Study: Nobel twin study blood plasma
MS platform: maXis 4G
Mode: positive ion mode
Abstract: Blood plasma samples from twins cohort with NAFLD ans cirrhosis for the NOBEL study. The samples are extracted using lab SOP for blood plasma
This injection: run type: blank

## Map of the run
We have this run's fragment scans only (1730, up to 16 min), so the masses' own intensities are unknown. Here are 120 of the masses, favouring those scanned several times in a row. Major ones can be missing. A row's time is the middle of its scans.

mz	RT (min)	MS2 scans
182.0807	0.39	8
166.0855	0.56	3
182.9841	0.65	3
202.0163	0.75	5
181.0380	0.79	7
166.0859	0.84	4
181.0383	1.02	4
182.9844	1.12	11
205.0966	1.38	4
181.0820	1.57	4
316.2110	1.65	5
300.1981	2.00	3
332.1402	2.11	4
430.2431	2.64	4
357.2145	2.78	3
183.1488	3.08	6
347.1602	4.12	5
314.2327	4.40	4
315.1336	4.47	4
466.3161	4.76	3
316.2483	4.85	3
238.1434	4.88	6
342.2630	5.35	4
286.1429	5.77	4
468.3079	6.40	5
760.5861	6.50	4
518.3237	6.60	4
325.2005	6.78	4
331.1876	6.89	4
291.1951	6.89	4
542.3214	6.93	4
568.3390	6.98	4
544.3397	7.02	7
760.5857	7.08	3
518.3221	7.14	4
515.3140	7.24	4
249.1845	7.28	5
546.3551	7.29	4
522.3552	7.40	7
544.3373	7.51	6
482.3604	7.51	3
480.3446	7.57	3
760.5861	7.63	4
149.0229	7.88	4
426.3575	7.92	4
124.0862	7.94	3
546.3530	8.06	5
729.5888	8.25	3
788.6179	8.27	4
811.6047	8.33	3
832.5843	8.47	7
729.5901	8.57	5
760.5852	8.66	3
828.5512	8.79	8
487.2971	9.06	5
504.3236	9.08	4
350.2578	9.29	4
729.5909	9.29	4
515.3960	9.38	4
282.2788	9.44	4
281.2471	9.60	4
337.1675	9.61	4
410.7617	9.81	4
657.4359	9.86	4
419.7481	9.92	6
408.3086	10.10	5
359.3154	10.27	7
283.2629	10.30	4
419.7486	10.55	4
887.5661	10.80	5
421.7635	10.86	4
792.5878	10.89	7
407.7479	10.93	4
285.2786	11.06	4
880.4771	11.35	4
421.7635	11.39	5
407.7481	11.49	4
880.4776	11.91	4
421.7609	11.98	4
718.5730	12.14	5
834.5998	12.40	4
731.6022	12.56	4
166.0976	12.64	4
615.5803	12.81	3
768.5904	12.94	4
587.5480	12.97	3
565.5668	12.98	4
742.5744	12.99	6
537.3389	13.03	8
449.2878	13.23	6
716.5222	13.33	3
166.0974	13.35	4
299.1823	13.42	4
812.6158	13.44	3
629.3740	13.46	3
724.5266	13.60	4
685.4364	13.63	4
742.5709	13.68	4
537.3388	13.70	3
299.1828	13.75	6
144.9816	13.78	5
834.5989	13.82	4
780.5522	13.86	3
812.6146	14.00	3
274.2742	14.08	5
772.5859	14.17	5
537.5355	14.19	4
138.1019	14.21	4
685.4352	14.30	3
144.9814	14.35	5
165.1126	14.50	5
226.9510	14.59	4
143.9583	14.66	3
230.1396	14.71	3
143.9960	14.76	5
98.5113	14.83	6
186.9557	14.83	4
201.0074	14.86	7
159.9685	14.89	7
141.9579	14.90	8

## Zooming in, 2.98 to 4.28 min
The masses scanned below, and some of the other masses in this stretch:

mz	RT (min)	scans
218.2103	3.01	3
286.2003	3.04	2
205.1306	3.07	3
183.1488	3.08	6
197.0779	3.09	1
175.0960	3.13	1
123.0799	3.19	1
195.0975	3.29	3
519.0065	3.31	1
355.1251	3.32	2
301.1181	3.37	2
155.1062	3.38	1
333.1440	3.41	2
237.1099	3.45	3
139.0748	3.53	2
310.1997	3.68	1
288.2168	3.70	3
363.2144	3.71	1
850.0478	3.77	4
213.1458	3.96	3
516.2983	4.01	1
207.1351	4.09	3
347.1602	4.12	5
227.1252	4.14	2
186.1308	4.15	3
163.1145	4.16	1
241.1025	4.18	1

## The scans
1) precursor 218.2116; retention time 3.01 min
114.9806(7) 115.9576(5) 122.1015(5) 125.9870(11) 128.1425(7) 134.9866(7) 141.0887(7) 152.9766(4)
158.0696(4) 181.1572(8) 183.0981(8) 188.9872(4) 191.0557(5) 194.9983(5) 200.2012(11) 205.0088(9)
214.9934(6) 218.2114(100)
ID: Tentative composition C12H28NO2+.

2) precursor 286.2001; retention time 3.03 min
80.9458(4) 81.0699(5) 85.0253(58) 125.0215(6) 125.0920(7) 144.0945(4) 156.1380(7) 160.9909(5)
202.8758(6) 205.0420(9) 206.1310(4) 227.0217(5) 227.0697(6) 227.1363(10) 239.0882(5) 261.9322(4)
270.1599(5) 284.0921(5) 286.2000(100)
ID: Ion formula C15H28NO4+; adduct and structure open.

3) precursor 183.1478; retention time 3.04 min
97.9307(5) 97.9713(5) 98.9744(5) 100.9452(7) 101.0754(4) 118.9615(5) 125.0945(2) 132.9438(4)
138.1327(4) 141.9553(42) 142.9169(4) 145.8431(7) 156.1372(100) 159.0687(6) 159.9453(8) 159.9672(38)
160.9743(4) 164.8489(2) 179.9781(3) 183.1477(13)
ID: Tentative composition C10H19N2O+.
Peaks: 156.1372 C9H18NO+ (HCN lost); 183.1477 C10H19N2O+ precursor

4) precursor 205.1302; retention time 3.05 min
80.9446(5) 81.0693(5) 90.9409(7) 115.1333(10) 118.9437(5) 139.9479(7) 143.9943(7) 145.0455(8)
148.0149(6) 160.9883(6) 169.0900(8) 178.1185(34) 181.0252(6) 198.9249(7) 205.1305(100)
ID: Ion formula C10H18N2NaO+; adduct and structure open. This scan alone may not settle the call.

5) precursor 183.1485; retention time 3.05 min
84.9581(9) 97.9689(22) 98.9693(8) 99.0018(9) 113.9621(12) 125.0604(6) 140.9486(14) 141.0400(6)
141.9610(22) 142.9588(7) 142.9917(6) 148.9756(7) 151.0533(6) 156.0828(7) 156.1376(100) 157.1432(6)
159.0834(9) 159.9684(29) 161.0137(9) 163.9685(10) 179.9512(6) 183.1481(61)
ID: Ion C10H19N2O+, likely [M+H]+ of C10H18N2O; structure open. This scan alone may not settle the call.
Peaks: 156.1376 C9H18NO+ (HCN lost); 183.1481 C10H19N2O+ precursor

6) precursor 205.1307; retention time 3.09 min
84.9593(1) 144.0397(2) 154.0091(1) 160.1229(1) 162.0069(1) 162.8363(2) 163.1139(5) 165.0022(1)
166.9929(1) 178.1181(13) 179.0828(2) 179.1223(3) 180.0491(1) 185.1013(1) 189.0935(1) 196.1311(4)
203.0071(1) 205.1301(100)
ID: Elutes with scan 5, and the two masses fit one molecule, C10H18N2O, as [M+H]+ there and [M+Na]+ here. That would make the ion C10H18N2NaO+.

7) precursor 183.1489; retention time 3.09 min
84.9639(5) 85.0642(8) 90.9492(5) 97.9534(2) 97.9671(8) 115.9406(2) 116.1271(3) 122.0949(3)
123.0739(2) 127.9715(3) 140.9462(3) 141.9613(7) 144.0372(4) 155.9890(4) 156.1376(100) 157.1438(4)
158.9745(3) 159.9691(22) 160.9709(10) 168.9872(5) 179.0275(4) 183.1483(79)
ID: Ion C10H19N2O+, likely [M+H]+ of C10H18N2O; structure open. This scan alone may not settle the call.
Peaks: 85.0642 C5H9O+ (C5H10N2 lost); 156.1376 C9H18NO+ (HCN lost); 183.1483 C10H19N2O+ precursor

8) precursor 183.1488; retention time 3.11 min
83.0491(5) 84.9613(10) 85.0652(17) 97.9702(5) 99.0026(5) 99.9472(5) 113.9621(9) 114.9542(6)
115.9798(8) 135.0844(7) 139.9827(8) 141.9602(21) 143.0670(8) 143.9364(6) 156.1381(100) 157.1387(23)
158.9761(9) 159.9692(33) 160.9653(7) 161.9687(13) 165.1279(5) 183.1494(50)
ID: Ion C10H19N2O+, likely [M+H]+ of C10H18N2O; structure open. This scan alone may not settle the call.
Peaks: 83.0491 C5H7O+ (C5H12N2 lost); 85.0652 C5H9O+ (C5H10N2 lost); 156.1381 C9H18NO+ (HCN lost); 183.1494 C10H19N2O+ precursor

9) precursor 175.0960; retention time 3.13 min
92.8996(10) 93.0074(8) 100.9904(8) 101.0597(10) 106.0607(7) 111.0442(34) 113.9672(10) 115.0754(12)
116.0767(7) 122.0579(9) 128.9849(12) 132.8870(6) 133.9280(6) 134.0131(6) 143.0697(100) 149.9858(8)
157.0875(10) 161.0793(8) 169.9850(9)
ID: Ion C8H15O4+, likely [M+H]+ of C8H14O4; structure open.
Ranked candidates for C8H14O4 [M+H]+: Dimethyl adipate, COC(=O)CCCCC(=O)OC (0.36); not listed (0.64)
Peaks: 101.0597 C5H9O2+ (C3H6O2 lost); 111.0442 C6H7O2+; 115.0754 C6H11O2+ (C2H4O2 lost); 143.0697 C7H11O3+ (CH4O lost); 161.0793 C7H13O4+ (CH2 lost)

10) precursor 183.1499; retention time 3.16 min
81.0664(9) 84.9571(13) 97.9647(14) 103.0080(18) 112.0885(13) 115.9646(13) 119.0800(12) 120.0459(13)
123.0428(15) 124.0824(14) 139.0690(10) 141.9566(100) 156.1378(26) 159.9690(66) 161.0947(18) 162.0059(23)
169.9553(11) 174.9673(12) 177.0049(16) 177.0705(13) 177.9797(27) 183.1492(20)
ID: Ion formula C10H19N2O+; adduct and structure open. This scan alone may not settle the call. Some main peaks are unassigned, so the spectrum may be mixed.

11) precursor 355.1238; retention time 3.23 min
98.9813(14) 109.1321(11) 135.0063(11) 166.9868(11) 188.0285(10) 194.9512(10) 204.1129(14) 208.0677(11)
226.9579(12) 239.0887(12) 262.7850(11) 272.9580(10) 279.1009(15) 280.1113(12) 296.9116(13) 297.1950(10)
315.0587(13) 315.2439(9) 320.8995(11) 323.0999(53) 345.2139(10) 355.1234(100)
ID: Tentative composition C17H20N2NaO5+. This scan alone may not settle the call.

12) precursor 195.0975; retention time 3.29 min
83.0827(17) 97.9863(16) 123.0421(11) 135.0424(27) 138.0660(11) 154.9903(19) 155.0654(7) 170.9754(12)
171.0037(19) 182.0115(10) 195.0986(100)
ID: Tentative composition C9H16NaO3+. This scan alone may not settle the call.

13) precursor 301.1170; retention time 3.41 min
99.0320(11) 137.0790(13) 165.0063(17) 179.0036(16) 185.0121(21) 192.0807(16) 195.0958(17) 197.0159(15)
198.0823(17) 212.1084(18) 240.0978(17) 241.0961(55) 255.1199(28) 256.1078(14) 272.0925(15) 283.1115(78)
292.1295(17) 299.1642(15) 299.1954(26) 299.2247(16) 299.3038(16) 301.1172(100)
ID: Ion formula C16H17N2O4+; adduct and structure open. This scan alone may not settle the call. Some main peaks are unassigned, so the spectrum may be mixed.

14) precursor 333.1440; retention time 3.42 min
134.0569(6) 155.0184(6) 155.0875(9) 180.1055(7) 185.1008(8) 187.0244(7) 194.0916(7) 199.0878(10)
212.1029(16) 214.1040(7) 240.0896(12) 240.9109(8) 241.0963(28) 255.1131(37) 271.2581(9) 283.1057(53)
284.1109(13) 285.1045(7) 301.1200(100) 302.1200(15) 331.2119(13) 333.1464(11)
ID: Ion formula C17H21N2O5+; adduct and structure open. This scan alone may not settle the call.

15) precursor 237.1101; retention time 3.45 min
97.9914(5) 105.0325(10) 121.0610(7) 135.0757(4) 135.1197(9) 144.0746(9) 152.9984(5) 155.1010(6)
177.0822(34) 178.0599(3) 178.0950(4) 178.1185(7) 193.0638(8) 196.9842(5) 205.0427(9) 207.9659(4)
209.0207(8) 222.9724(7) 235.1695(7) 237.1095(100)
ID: Tentative composition C11H18NaO4+. This scan alone may not settle the call.

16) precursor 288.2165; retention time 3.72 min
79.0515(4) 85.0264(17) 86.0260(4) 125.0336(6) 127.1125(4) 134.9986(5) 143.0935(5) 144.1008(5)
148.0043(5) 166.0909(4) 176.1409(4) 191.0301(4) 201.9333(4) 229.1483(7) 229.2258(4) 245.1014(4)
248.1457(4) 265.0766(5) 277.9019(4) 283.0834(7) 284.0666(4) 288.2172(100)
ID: Tentative composition C15H30NO4+.

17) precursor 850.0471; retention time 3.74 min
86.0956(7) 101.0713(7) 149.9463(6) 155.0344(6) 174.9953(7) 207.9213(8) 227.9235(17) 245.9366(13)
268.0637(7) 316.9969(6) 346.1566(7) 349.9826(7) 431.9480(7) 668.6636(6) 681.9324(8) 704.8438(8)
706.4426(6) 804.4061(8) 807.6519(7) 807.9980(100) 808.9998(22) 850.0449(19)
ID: Precursor loses C3H6 to 807.9980. Low-mass fragments fit 101.0713 C4H9N2O+, 86.0956 C5H12N+.

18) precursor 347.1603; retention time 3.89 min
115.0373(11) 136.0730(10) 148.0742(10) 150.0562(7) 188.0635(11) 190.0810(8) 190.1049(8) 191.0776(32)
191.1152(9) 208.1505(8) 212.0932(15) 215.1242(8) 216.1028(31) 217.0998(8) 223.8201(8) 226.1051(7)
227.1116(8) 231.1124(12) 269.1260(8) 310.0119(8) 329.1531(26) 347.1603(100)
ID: Tentative composition C18H23N2O5+. This scan alone may not settle the call.

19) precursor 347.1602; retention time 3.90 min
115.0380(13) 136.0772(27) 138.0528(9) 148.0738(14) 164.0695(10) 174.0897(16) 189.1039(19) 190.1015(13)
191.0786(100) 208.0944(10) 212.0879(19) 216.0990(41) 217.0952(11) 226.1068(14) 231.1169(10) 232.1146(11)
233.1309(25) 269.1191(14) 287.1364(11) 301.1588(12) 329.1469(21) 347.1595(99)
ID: Ion C18H23N2O5+, likely [M+H]+ of C18H22N2O5; structure open.
Peaks: 115.0380 C5H7O3+; 164.0695 C9H10NO2+ (C9H13NO3 lost); 174.0897 C11H12NO+ (C7H11NO4 lost); 208.0944 C11H14NO3+ (C7H9NO2 lost); 217.0952 C12H13N2O2+ (C6H10O3 lost); 226.1068 C11H16NO4+ (C7H7NO lost); 287.1364 C16H19N2O3+ (C2H4O2 lost); 329.1469 C18H21N2O4+ (H2O lost); 347.1595 C18H23N2O5+ precursor

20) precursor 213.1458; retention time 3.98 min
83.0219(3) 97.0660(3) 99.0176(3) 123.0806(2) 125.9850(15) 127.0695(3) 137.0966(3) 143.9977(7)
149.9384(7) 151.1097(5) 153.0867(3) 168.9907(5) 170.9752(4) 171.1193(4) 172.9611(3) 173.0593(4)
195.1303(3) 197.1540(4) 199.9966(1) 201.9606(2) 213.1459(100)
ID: Not annotated.

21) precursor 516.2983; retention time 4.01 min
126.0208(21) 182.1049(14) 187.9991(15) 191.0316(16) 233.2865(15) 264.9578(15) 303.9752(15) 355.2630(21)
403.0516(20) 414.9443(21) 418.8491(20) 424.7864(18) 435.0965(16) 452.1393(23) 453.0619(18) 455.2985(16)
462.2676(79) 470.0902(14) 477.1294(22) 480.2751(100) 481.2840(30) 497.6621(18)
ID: Ion formula C26H46NO7S+; adduct and structure open. Some main peaks are unassigned, so the spectrum may be mixed.

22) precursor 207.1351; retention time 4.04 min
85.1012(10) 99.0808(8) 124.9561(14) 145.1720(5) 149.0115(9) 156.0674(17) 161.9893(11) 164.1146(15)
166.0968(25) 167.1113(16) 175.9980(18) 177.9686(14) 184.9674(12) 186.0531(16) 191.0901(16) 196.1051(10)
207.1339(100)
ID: Low-mass fragments fit 99.0808 C6H11O+, 85.1012 C6H13+.

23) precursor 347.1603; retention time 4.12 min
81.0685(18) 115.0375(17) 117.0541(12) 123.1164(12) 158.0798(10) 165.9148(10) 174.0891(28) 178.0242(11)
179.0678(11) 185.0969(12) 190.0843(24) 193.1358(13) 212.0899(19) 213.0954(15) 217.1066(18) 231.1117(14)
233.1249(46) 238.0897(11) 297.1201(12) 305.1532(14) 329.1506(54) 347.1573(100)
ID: Tentative composition C18H23N2O5+.

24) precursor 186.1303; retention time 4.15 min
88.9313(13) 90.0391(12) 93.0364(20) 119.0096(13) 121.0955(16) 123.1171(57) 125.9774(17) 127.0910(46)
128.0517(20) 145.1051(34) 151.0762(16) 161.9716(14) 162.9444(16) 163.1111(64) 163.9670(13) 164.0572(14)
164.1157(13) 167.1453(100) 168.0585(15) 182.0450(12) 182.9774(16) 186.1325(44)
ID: Low-mass fragments fit 123.1171 C9H15+, 121.0955 C4H13N2O2+.

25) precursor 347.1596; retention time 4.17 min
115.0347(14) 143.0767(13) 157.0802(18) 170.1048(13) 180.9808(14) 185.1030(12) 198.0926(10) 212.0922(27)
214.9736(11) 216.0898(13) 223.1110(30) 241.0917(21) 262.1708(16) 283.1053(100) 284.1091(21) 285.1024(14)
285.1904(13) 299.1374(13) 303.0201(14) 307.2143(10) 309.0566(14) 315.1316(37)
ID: Tentative composition C18H23N2O5+. This scan alone may not settle the call.
Peaks: 212.0922 C13H12N2O+•; 223.1110 C16H15O+ (C2H8N2O4 lost); 241.0917 C11H15NO5+•; 283.1053 C16H15N2O3+; 299.1374 C17H19N2O3+ (CH4O2 lost); 315.1316 C17H19N2O4+ (CH4O lost)

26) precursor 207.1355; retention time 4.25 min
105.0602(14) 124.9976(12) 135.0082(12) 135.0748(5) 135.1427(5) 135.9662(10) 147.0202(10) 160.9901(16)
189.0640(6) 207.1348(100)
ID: Tentative composition C11H20NaO2+. Another ion of the same compound would help confirm this.

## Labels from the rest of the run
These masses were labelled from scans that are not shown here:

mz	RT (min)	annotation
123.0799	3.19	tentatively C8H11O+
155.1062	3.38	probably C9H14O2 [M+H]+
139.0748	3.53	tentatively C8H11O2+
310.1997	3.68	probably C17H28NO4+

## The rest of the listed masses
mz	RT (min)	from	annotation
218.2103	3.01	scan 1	tentatively C12H28NO2+
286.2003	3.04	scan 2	probably C15H28NO4+
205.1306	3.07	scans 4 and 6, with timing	probably [M+Na]+ of the molecule that gives 183.1488 (C10H18N2O)
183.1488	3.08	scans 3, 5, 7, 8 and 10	probably C10H18N2O [M+H]+
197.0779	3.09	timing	probably [M+Na]+ of the molecule that gives 175.0960 (C8H14O4)
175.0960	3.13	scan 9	probably C8H14O4 [M+H]+
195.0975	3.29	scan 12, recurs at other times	tentatively C9H16NaO3+ (perhaps background, or a peak's tail)
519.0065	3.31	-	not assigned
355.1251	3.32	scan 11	tentatively C17H20N2NaO5+
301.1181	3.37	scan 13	probably C16H17N2O4+ (the spectrum may be mixed)
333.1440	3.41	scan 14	probably C17H21N2O5+
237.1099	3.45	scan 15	tentatively C11H18NaO4+
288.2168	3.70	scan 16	tentatively C15H30NO4+
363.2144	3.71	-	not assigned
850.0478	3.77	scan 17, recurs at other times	not assigned (perhaps background, or a peak's tail)
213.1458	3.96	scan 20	not assigned
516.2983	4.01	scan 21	probably C26H46NO7S+ (the spectrum may be mixed)
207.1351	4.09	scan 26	tentatively C11H20NaO2+
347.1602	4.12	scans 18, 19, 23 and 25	probably C18H22N2O5 [M+H]+
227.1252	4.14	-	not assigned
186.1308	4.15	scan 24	not assigned
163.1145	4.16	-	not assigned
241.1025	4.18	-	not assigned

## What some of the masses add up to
- At 3.08 min, 2 masses probably come from one molecule, C10H18N2O: 183.1488 [M+H]+ and 205.1306 [M+Na]+.
- At 3.13 min, 2 masses probably come from one molecule, C8H14O4: 175.0960 [M+H]+ and 197.0779 [M+Na]+.